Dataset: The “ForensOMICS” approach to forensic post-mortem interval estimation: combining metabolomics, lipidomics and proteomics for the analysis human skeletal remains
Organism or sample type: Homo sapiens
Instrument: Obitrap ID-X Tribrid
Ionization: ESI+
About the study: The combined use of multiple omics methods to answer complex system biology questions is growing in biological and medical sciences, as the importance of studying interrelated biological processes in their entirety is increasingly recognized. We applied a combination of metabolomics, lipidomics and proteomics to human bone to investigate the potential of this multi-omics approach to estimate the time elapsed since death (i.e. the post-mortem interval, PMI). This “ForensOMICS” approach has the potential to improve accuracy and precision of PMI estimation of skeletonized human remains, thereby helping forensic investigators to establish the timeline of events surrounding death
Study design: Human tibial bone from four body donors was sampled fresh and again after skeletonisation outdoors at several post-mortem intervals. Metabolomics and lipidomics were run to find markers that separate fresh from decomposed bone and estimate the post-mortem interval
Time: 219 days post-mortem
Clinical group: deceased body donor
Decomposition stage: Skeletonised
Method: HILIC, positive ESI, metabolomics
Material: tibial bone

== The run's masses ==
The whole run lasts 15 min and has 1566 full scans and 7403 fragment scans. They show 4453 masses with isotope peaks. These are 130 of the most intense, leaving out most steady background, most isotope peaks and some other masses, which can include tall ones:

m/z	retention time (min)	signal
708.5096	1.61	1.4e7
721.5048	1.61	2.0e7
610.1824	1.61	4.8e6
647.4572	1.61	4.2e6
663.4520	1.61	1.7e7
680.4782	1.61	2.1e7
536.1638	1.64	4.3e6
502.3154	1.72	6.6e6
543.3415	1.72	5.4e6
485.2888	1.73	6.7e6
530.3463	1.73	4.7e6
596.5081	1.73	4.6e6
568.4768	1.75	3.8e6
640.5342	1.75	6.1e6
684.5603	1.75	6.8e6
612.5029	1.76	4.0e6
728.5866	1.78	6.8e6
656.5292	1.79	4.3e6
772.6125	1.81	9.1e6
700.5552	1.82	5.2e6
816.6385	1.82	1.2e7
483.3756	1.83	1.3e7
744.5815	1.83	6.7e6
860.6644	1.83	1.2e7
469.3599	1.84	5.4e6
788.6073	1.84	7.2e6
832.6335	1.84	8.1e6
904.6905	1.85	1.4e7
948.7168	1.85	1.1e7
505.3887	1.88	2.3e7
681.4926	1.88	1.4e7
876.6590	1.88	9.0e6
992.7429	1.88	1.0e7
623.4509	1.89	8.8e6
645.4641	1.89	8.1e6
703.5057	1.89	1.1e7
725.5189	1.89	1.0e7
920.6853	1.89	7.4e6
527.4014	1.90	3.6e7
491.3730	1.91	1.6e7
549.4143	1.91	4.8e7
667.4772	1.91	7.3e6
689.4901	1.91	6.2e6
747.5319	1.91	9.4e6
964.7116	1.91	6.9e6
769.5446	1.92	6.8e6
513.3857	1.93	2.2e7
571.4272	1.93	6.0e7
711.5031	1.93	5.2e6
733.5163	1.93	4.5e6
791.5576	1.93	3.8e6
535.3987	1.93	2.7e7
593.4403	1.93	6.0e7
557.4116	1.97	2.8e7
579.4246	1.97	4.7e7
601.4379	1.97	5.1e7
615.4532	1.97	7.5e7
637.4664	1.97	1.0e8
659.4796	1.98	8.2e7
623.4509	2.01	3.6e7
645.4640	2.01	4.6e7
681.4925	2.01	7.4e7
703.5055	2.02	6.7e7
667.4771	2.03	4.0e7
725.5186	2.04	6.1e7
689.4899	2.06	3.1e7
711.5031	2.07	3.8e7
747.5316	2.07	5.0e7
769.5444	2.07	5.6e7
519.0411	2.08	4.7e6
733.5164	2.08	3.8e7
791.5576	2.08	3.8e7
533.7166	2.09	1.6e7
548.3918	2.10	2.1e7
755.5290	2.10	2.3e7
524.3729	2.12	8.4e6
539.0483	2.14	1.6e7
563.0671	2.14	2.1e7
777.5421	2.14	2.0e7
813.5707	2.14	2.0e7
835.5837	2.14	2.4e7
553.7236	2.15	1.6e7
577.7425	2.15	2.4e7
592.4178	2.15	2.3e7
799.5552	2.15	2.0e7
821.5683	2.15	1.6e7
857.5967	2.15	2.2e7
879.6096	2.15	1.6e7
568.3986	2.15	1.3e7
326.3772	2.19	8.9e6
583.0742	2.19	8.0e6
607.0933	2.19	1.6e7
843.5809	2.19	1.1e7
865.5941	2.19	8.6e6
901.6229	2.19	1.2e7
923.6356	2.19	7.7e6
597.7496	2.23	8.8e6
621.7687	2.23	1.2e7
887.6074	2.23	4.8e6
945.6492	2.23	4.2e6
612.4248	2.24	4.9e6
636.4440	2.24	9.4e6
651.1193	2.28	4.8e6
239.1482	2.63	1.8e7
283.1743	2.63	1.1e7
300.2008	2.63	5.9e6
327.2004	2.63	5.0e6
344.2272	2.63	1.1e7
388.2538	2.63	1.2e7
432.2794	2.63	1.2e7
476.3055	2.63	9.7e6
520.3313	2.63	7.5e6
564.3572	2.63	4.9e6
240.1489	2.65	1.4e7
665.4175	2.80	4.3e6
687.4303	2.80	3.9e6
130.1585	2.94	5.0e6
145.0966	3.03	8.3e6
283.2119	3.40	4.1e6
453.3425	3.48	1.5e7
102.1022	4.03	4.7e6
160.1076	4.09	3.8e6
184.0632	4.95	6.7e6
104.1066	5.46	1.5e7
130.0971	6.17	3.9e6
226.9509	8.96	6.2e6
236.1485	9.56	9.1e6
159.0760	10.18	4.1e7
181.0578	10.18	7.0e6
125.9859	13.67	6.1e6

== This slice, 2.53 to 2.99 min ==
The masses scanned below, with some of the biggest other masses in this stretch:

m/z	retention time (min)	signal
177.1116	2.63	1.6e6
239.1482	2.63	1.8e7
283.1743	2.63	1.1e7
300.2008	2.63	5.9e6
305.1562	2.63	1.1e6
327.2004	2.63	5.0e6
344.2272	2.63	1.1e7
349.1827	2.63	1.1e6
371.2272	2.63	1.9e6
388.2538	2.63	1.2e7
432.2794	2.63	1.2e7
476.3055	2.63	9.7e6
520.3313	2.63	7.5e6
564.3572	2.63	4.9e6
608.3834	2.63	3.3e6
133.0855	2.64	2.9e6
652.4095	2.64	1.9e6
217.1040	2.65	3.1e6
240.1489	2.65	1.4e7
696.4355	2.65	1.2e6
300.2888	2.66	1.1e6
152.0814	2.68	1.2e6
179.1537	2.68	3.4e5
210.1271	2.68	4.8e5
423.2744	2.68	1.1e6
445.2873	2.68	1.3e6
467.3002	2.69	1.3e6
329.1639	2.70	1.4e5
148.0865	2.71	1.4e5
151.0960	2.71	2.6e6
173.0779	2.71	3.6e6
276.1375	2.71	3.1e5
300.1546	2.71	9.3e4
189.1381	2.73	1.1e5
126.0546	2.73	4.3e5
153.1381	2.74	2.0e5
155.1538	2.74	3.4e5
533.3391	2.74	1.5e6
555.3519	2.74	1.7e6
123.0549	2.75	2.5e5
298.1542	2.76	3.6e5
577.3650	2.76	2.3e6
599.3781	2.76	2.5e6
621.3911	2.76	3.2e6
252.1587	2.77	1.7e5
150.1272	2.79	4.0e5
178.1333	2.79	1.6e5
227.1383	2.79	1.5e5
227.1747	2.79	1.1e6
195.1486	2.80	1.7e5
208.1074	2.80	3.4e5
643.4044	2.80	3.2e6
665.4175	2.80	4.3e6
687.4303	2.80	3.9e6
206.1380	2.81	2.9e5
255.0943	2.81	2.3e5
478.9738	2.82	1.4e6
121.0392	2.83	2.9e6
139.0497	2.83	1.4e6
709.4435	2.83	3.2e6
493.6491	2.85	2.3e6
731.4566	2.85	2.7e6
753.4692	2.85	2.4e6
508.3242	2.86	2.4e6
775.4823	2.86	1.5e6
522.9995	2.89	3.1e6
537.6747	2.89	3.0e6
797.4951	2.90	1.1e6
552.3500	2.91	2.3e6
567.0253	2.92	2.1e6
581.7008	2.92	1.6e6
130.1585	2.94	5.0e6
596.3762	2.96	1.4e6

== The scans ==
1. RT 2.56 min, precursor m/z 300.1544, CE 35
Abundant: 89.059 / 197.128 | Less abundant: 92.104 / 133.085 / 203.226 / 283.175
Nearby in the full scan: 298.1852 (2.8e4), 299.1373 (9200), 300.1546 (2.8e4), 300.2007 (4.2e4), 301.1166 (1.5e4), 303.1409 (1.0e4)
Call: Best ion formula, uncertain: C13H22N3O5+. The call may need more than this one scan. Confidence 0.83. The spectrum may be mixed.
Peak assignments: 197.128 C10H17N2O2+; 133.085 C6H13O3+; 89.059 C4H9O2+

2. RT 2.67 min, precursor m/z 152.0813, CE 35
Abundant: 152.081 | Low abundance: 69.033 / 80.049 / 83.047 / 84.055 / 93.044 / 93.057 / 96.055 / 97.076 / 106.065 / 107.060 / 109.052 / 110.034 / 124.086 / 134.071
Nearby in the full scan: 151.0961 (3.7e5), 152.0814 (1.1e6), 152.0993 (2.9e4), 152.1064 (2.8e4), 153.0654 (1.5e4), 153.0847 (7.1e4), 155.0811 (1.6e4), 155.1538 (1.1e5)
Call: Ion C7H10N3O+, likely [M+H]+ of C7H9N3O; structure open. Confidence 0.89.
Peak assignments: 152.081 C7H10N3O+ precursor; 134.071 C7H8N3+; 124.086 C6H10N3+; 110.034 C4H4N3O+; 107.060 C6H7N2+; 97.076 C5H9N2+; 96.055 C4H6N3+; 93.057 C6H7N+•; 93.044 C5H5N2+; 84.055 C3H6N3+; 80.049 C5H6N+; 69.033 C4H5O+

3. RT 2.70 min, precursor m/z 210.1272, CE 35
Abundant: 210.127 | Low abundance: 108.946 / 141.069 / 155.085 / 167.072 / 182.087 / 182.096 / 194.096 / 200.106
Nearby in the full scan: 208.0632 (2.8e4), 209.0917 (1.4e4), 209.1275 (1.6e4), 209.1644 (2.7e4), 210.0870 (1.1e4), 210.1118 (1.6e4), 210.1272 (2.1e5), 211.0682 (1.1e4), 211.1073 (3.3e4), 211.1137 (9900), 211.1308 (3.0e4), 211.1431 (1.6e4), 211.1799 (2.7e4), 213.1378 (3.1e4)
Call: Best ion formula, uncertain: C15H16N+. Confidence 0.90.
Chance of each structure for C15H15N [M+H]+: 3-phenyl-5,6,7,8-tetrahydroisoquinoline, c1ccc(-c2cc3c(cn2)CCCC3)cc1, p=0.13; 3-phenyl-5,6,7,8-tetrahydroquinoline, c1ccc(-c2cnc3c(c2)CCCC3)cc1, p=0.07; other, p=0.80
Peak assignments: 210.127 C15H16N+ precursor; 194.096 C14H12N+; 182.096 C13H12N+; 167.072 C12H9N+•; 155.085 C12H11+; 141.069 C11H9+

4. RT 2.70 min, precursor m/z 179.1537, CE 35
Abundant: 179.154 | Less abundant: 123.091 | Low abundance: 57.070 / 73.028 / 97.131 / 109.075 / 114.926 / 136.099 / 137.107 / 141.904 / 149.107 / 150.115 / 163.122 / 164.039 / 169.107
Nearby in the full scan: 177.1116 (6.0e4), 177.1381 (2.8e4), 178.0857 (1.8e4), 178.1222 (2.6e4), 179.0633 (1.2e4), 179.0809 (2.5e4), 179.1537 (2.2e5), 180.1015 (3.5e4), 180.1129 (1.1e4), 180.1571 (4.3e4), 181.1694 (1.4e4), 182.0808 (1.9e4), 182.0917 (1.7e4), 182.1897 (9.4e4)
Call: Composition C11H19N2+; not identified further. Confidence 0.99.
Peak assignments: 179.154 C11H19N2+ precursor; 163.122 C10H15N2+; 150.115 C9H14N2+•; 149.107 C9H13N2+; 137.107 C8H13N2+; 136.099 C8H12N2+•; 123.091 C7H11N2+; 109.075 C6H9N2+; 57.070 C4H9+

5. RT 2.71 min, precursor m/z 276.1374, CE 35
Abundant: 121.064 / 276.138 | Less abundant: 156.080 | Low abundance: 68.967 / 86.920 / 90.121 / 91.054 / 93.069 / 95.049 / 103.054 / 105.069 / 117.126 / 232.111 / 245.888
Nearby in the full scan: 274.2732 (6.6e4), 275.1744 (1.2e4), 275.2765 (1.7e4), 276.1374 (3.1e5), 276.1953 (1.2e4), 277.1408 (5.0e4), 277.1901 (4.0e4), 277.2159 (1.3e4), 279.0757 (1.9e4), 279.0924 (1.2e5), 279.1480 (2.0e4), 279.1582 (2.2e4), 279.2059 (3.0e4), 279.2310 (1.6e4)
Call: Ion C19H18NO+, likely [M]+ of C19H18NO; structure open. Confidence 0.93.
Peak assignments: 276.138 C19H18NO+ precursor; 156.080 C11H10N+; 121.064 C8H9O+; 105.069 C8H9+; 103.054 C8H7+; 93.069 C7H9+; 91.054 C7H7+

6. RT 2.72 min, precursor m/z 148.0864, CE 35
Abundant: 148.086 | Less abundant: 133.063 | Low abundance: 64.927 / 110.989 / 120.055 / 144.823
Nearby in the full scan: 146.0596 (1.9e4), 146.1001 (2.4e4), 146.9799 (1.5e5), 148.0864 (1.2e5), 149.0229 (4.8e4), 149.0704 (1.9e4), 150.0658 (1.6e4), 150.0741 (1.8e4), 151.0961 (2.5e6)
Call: Ion C8H10N3+, likely [M+H]+ of C8H9N3; structure open. Confidence 0.91.
Peak assignments: 148.086 C8H10N3+ precursor; 133.063 C7H7N3+•; 120.055 C6H6N3+

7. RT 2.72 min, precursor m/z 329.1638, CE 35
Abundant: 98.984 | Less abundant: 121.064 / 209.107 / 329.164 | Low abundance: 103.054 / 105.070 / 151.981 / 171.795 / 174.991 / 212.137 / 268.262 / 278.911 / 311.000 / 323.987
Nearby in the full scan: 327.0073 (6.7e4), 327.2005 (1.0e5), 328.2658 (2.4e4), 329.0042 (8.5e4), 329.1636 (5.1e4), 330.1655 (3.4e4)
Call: No formula scored well. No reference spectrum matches. The spectrum may be mixed.

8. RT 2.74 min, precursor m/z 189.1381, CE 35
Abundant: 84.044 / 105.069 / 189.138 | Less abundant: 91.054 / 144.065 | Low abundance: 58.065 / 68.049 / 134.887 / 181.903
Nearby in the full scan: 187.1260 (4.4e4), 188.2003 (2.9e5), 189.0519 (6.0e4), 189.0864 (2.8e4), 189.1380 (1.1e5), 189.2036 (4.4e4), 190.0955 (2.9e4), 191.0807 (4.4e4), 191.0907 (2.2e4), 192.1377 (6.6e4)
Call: Ion C12H17N2+, likely [M+H]+ of C12H16N2; structure open. Confidence 0.80. The spectrum may be mixed.
Peak assignments: 189.138 C12H17N2+ precursor; 105.069 C8H9+; 91.054 C7H7+; 68.049 C4H6N+; 58.065 C3H8N+

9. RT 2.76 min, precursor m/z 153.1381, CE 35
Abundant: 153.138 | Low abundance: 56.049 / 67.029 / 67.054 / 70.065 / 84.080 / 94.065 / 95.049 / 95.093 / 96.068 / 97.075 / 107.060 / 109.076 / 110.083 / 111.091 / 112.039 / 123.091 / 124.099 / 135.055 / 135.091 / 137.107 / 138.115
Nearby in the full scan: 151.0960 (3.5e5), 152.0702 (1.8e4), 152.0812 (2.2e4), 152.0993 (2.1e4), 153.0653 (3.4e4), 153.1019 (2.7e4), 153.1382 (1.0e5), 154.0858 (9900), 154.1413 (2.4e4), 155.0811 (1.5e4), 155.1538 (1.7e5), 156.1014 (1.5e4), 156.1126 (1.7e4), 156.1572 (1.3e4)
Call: Composition C9H17N2+; not identified further. Confidence 0.95.
Peak assignments: 153.138 C9H17N2+ precursor; 137.107 C8H13N2+; 123.091 C7H11N2+; 111.091 C6H11N2+; 109.076 C6H9N2+; 97.075 C5H9N2+; 94.065 C6H8N+; 84.080 C5H10N+; 70.065 C4H8N+; 67.054 C5H7+; 67.029 C3H3N2+; 56.049 C3H6N+

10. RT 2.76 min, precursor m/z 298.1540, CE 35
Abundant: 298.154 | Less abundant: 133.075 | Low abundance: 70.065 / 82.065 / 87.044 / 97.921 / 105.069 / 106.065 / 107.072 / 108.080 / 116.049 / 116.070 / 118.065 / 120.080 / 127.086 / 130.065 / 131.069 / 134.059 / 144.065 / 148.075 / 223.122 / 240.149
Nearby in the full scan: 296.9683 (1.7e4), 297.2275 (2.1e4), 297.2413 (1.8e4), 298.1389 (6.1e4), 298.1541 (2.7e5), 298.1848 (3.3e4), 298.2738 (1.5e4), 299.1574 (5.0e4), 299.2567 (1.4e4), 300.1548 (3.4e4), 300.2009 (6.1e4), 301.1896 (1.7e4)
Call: Ion C17H20N3O2+, likely [M+H]+ of C17H19N3O2; structure open. Confidence 0.91.
Peak assignments: 298.154 C17H20N3O2+ precursor; 240.149 C15H18N3+; 223.122 C15H15N2+; 148.075 C9H10NO+; 134.059 C8H8NO+; 133.075 C8H9N2+; 130.065 C9H8N+; 127.086 C6H11N2O+; 120.080 C8H10N+; 118.065 C8H8N+; 116.070 C5H10NO2+; 116.049 C8H6N+; 108.080 C7H10N+; 107.072 C7H9N+•; 106.065 C7H8N+; 105.069 C8H9+; 87.044 C4H7O2+; 82.065 C5H8N+; 70.065 C4H8N+

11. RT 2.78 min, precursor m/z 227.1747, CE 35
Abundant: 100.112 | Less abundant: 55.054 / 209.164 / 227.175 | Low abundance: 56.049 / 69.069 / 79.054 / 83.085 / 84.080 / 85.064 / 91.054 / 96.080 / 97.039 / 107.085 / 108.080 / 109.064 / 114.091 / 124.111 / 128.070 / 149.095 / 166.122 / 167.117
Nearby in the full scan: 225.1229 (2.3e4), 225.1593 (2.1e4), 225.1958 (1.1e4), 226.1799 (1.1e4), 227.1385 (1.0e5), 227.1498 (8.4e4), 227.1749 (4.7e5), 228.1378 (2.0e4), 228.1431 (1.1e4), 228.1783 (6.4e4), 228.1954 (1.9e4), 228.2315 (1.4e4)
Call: Composition C12H23N2O2+; not identified further. Confidence 0.98.
Peak assignments: 227.175 C12H23N2O2+ precursor; 209.164 C12H21N2O+; 167.117 C9H15N2O+; 114.091 C6H12NO+; 100.112 C6H14N+; 97.039 C4H5N2O+; 96.080 C6H10N+; 85.064 C5H9O+; 83.085 C6H11+; 55.054 C4H7+

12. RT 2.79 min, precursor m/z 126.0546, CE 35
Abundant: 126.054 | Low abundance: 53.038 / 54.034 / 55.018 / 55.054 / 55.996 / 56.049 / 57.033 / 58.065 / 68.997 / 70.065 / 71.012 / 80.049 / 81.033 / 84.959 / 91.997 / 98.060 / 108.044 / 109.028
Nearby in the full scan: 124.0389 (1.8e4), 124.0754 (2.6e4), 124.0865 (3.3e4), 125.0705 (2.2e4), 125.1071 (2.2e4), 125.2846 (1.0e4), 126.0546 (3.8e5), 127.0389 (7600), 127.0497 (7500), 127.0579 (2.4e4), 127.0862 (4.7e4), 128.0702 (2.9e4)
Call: Composition C6H8NO2+; not identified further. Confidence 1.00.
Peak assignments: 126.054 C6H8NO2+ precursor; 109.028 C6H5O2+; 108.044 C6H6NO+; 98.060 C5H8NO+; 81.033 C5H5O+; 80.049 C5H6N+; 71.012 C3H3O2+; 70.065 C4H8N+; 68.997 C3HO2+; 57.033 C3H5O+; 56.049 C3H6N+; 55.054 C4H7+; 55.018 C3H3O+; 54.034 C3H4N+; 53.038 C4H5+

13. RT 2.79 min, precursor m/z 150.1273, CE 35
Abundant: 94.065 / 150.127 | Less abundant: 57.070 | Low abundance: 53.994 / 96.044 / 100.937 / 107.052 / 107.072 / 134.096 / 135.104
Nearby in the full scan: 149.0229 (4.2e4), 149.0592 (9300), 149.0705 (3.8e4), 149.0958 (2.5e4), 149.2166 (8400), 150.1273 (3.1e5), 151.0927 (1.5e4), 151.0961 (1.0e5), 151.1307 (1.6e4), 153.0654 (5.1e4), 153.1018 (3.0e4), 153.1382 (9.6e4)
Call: Composition C10H16N+; not identified further. Confidence 0.99.
Peak assignments: 150.127 C10H16N+ precursor; 94.065 C6H8N+; 57.070 C4H9+

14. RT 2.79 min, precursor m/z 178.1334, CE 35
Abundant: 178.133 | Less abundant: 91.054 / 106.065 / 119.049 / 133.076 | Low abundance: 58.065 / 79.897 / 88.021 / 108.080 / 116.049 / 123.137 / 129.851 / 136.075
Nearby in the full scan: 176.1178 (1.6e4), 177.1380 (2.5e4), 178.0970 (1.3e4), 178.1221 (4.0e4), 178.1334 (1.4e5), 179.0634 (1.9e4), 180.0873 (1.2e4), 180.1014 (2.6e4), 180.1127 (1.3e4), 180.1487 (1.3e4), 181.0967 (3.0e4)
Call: Composition C10H16N3+; not identified further. Another ion of the same compound would help confirm this. Confidence 0.91.
Peak assignments: 178.133 C10H16N3+ precursor; 133.076 C8H9N2+; 108.080 C7H10N+; 106.065 C7H8N+; 91.054 C7H7+; 58.065 C3H8N+

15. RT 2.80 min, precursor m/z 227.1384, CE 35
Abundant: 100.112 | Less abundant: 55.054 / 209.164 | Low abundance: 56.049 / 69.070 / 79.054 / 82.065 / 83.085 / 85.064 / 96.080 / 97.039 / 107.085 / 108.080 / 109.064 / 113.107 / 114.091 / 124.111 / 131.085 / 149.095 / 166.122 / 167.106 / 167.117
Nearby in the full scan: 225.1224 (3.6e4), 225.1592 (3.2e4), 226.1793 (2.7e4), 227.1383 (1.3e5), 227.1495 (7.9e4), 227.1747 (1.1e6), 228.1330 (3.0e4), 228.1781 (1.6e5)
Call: Ion C11H19N2O3+, likely [M+H]+ of C11H18N2O3; structure open. Confidence 0.96.
Peak assignments: 167.117 C9H15N2O+; 114.091 C6H12NO+; 100.112 C6H14N+; 97.039 C4H5N2O+; 96.080 C6H10N+; 85.064 C5H9O+; 83.085 C6H11+; 55.054 C4H7+

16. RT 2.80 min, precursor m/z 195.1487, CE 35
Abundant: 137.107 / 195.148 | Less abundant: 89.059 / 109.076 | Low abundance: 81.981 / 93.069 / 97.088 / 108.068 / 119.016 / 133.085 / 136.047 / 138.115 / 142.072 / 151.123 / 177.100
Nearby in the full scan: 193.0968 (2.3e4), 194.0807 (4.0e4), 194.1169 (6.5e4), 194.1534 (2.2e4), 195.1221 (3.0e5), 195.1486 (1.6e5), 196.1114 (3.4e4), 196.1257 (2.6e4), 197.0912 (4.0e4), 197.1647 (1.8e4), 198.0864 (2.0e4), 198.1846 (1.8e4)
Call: Composition C11H19N2O+; not identified further. Another ion of the same compound would help confirm this. Confidence 0.91.
Peak assignments: 195.148 C11H19N2O+ precursor; 151.123 C9H15N2+; 137.107 C8H13N2+; 109.076 C6H9N2+; 108.068 C6H8N2+•

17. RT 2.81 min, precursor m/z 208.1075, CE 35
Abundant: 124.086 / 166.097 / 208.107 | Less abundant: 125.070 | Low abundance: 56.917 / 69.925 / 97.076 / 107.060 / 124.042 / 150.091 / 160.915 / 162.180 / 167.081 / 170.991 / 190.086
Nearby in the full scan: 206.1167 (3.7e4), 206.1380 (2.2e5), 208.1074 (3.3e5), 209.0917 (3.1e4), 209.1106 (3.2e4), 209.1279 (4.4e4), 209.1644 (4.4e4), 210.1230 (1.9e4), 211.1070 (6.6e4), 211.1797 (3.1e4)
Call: Composition C10H14N3O2+; not identified further. Confidence 0.99.
Peak assignments: 208.107 C10H14N3O2+ precursor; 167.081 C8H11N2O2+; 166.097 C8H12N3O+; 150.091 C9H12NO+; 125.070 C6H9N2O+; 124.086 C6H10N3+; 107.060 C6H7N2+; 97.076 C5H9N2+

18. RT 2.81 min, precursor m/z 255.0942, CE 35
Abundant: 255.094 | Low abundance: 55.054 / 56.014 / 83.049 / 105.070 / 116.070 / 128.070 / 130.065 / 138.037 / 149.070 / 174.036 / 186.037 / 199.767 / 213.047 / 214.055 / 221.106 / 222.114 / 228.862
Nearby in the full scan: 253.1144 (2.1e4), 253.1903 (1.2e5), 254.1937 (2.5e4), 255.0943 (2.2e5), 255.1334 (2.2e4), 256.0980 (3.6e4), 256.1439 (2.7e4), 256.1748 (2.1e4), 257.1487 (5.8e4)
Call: Best formula C15H14N2S as [M+H]+; not identified further.
Peak assignments: 255.094 C15H15N2S+ precursor; 222.114 C15H14N2+•; 221.106 C15H13N2+; 214.055 C12H10N2S+•; 213.047 C12H9N2S+; 186.037 C11H8NS+; 174.036 C10H8NS+; 138.037 C7H8NS+; 130.065 C9H8N+; 105.070 C8H9+; 55.054 C4H7+

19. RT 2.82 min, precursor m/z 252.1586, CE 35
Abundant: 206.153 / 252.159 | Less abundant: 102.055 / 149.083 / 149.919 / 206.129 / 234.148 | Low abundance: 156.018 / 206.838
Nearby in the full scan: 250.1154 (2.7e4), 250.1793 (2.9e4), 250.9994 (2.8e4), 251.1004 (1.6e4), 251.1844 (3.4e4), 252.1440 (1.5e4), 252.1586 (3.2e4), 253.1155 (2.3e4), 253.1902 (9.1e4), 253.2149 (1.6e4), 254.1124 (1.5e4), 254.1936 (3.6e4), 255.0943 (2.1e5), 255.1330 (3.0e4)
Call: Ion C14H22NO3+, likely [M+H]+ of C14H21NO3; structure open. Confidence 0.86.
Chance of each structure for C14H21NO3 [M+H]+: CC(C)CC(NCCc1ccc(O)cc1)C(=O)O, p=0.10; 8-(5-hydroxy-6-methyl-2-pyridinyl)octanoic acid, Cc1nc(CCCCCCCC(=O)O)ccc1O, p=0.06; 2-[(2-hydroxy-2-phenylethyl)amino]-4-methylpentanoic acid, CC(C)CC(NCC(O)c1ccccc1)C(=O)O, p=0.05; other, p=0.79
Peak assignments: 252.159 C14H22NO3+ precursor; 234.148 C14H20NO2+; 206.153 C13H20NO+; 206.129 C13H18O2+•; 149.083 C9H11NO+•; 102.055 C4H8NO2+

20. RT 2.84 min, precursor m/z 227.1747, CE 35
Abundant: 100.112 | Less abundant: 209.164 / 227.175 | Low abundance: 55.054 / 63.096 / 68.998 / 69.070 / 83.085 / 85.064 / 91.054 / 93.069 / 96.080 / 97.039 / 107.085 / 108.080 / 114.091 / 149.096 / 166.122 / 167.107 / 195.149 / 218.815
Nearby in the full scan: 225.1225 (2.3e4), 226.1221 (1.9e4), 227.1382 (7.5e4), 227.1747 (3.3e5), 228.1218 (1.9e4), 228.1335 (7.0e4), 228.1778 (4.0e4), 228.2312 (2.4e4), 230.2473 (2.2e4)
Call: Composition C12H23N2O2+; not identified further. Confidence 0.98.
Peak assignments: 227.175 C12H23N2O2+ precursor; 209.164 C12H21N2O+; 167.107 C10H15O2+; 166.122 C10H16NO+; 149.096 C10H13O+; 114.091 C6H12NO+; 100.112 C6H14N+; 96.080 C6H10N+; 91.054 C7H7+; 85.064 C5H9O+; 83.085 C6H11+; 69.070 C5H9+; 55.054 C4H7+

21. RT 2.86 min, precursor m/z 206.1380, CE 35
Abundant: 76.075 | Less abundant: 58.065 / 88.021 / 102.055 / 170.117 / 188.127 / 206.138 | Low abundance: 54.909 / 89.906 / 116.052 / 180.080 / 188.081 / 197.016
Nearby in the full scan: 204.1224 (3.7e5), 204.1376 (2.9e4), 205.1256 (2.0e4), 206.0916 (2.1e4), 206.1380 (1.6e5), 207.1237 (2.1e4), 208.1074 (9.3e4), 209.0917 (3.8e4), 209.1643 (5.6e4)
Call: Tentative: Dexpanthenol (C9H19NO4, [M+H]+), CC(C)(CO)C(O)C(=O)NCCCO, or a close isomer.
Peak assignments: 206.138 C9H20NO4+ precursor; 188.127 C9H18NO3+; 170.117 C9H16NO2+; 102.055 C4H8NO2+; 76.075 C3H10NO+; 58.065 C3H8N+

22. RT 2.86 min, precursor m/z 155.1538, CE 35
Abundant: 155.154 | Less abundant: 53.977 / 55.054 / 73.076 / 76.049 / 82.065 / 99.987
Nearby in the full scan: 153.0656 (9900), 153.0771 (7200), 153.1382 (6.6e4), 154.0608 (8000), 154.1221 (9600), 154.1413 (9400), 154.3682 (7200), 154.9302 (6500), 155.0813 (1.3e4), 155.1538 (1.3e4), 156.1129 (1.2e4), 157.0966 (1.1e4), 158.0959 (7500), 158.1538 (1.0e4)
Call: Best ion formula, uncertain: C9H19N2+. Confidence 0.89. The spectrum may be mixed.
Peak assignments: 155.154 C9H19N2+ precursor; 82.065 C5H8N+; 73.076 C3H9N2+; 55.054 C4H7+

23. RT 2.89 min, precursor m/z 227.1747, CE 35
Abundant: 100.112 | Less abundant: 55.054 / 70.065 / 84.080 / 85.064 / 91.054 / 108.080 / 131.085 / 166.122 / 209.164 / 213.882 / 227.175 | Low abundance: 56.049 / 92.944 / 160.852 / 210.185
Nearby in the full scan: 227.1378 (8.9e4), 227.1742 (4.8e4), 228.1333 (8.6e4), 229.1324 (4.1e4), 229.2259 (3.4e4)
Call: Best ion formula, uncertain: C12H23N2O2+. Confidence 0.88. The spectrum may be mixed.
Peak assignments: 227.175 C12H23N2O2+ precursor; 209.164 C12H21N2O+; 166.122 C10H16NO+; 131.085 C10H11+; 108.080 C7H10N+; 100.112 C6H14N+; 91.054 C7H7+; 85.064 C5H9O+; 84.080 C5H10N+; 70.065 C4H8N+; 56.049 C3H6N+; 55.054 C4H7+

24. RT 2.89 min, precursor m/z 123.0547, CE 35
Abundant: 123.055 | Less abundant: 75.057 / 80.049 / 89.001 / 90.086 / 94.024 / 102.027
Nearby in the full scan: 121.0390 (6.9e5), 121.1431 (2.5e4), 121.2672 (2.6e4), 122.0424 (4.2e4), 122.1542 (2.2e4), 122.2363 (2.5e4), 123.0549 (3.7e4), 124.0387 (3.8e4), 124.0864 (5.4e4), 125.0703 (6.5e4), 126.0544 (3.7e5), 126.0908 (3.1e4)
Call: Composition C6H7N2O+; not identified further. A better scan would help confirm this.

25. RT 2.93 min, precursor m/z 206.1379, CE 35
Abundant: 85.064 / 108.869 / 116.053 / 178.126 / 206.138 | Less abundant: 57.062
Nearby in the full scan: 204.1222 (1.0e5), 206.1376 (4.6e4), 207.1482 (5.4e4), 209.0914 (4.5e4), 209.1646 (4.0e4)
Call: Best ion formula, uncertain: C9H20NO4+.

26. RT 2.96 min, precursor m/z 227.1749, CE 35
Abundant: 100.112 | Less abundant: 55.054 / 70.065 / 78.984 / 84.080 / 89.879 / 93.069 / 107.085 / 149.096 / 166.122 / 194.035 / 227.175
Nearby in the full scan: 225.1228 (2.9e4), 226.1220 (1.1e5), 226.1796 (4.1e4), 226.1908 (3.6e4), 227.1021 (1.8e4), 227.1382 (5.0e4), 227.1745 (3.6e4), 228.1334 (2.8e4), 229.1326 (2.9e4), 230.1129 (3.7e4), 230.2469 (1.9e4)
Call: Composition C12H23N2O2+; not identified further. Confidence 0.96.
Chance of each structure for C12H22N2O2 [M+H]+: 1,8-diazacyclotetradecane-2,7-dione, O=C1CCCCC(=O)NCCCCCCN1, p=0.32; other, p=0.68
Peak assignments: 227.175 C12H23N2O2+ precursor; 166.122 C10H16NO+; 149.096 C10H13O+; 107.085 C8H11+; 100.112 C6H14N+; 93.069 C7H9+; 84.080 C5H10N+; 70.065 C4H8N+; 55.054 C4H7+

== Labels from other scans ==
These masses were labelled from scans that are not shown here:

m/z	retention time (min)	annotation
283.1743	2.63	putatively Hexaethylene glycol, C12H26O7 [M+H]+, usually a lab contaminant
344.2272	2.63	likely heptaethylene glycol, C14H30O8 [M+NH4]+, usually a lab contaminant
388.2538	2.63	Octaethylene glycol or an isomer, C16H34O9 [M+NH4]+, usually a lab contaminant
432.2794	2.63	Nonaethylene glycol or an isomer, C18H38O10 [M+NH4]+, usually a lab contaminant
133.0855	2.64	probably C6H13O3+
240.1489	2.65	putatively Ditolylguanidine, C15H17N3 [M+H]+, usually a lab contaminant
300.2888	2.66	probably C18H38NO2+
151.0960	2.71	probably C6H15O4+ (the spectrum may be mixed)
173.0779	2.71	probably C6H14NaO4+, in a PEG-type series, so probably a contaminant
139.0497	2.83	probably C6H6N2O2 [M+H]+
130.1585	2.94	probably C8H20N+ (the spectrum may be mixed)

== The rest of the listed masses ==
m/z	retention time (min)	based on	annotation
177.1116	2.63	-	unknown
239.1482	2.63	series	likely an ethoxylated polymer, one of a series with steps of C2H4O
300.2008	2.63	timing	probably [M+NH4]+ of the molecule that gives 283.1743 (putatively Hexaethylene glycol), usually a lab contaminant
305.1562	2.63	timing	probably [M+Na]+ of the molecule that gives 283.1743 (putatively Hexaethylene glycol), usually a lab contaminant
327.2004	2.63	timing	probably [M+H]+ of the molecule that gives 344.2272 (likely heptaethylene glycol), usually a lab contaminant
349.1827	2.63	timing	probably [M+Na]+ of the molecule that gives 344.2272 (likely heptaethylene glycol), usually a lab contaminant
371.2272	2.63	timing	probably [M+H]+ of the molecule that gives 388.2538 (Octaethylene glycol or an isomer), usually a lab contaminant
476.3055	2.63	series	likely an ethoxylated polymer, one of a series with steps of C2H4O
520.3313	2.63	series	likely an ethoxylated polymer, one of a series with steps of C2H4O
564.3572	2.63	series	likely an ethoxylated polymer, one of a series with steps of C2H4O
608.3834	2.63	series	likely an ethoxylated polymer, one of a series with steps of C2H4O
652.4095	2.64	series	likely an ethoxylated polymer, one of a series with steps of C2H4O
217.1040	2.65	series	likely an ethoxylated polymer, one of a series with steps of C2H4O
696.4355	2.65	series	likely an ethoxylated polymer, one of a series with steps of C2H4O
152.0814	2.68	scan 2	probably C7H9N3O [M+H]+
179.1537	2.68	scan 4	C11H19N2+
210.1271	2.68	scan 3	tentatively C15H16N+
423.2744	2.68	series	likely an ethoxylated polymer, one of a series with steps of C2H4O
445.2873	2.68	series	likely an ethoxylated polymer, one of a series with steps of C2H4O
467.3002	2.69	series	likely an ethoxylated polymer, one of a series with steps of C2H4O
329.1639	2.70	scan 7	unknown
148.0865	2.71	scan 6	probably C8H9N3 [M+H]+
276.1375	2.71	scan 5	probably C19H18NO [M]+
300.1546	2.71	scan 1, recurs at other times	tentatively C13H22N3O5+ (the spectrum may be mixed) (perhaps background, or a peak's tail)
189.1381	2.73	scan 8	probably C12H16N2 [M+H]+ (the spectrum may be mixed)
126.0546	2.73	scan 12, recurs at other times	C6H8NO2+ (perhaps background, or a peak's tail)
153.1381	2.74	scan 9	C9H17N2+
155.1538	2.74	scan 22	tentatively C9H19N2+ (the spectrum may be mixed)
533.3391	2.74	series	likely an ethoxylated polymer, one of a series with steps of C2H4O
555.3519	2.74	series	likely an ethoxylated polymer, one of a series with steps of C2H4O
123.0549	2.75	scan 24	probably C6H7N2O+
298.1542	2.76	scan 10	probably C17H19N3O2 [M+H]+
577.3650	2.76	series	likely an ethoxylated polymer, one of a series with steps of C2H4O
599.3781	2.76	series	likely an ethoxylated polymer, one of a series with steps of C2H4O
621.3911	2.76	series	likely an ethoxylated polymer, one of a series with steps of C2H4O
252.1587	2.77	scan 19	probably C14H21NO3 [M+H]+
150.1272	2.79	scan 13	C10H16N+
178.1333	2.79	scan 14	probably C10H16N3+
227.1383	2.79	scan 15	probably C11H18N2O3 [M+H]+
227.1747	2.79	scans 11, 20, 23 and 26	C12H23N2O2+
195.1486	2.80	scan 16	probably C11H19N2O+
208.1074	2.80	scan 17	C10H14N3O2+
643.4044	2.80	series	likely an ethoxylated polymer, one of a series with steps of C2H4O
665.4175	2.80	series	likely an ethoxylated polymer, one of a series with steps of C2H4O
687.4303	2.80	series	likely an ethoxylated polymer, one of a series with steps of C2H4O
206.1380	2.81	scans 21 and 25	tentatively Dexpanthenol or an isomer, C9H19NO4 [M+H]+
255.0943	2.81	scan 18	probably C15H14N2S [M+H]+
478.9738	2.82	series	likely an ethoxylated polymer, one of a series with steps of C2H4O
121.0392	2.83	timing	probably [M+H-H2O]+ of the molecule that gives 139.0497 (C6H6N2O2)
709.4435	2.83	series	likely an ethoxylated polymer, one of a series with steps of C2H4O
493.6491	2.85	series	likely an ethoxylated polymer, one of a series with steps of C2H4O
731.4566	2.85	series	likely an ethoxylated polymer, one of a series with steps of C2H4O
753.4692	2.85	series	likely an ethoxylated polymer, one of a series with steps of C2H4O
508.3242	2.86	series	likely an ethoxylated polymer, one of a series with steps of C2H4O
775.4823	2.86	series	likely an ethoxylated polymer, one of a series with steps of C2H4O
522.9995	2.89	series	likely an ethoxylated polymer, one of a series with steps of C2H4O
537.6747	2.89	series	likely an ethoxylated polymer, one of a series with steps of C2H4O
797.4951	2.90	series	likely an ethoxylated polymer, one of a series with steps of C2H4O
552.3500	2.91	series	likely an ethoxylated polymer, one of a series with steps of C2H4O
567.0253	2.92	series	likely an ethoxylated polymer, one of a series with steps of C2H4O
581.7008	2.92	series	likely an ethoxylated polymer, one of a series with steps of C2H4O
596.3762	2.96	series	likely an ethoxylated polymer, one of a series with steps of C2H4O

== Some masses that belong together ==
- At 2.63 min, 2 masses probably come from one molecule, Octaethylene glycol or an isomer (C16H34O9), usually a lab contaminant: 388.2538 [M+NH4]+ and 371.2272 [M+H]+.
- At 2.63 min, 3 masses probably come from one molecule, likely heptaethylene glycol (C14H30O8), usually a lab contaminant: 344.2272 [M+NH4]+, 327.2004 [M+H]+ and 349.1827 [M+Na]+.
- At 2.63 min, 3 masses probably come from one molecule, putatively Hexaethylene glycol (C12H26O7), usually a lab contaminant: 283.1743 [M+H]+, 305.1562 [M+Na]+ and 300.2008 [M+NH4]+.
- At 2.83 min, 2 masses probably come from one molecule, C6H6N2O2: 139.0497 [M+H]+ and 121.0392 [M+H-H2O]+.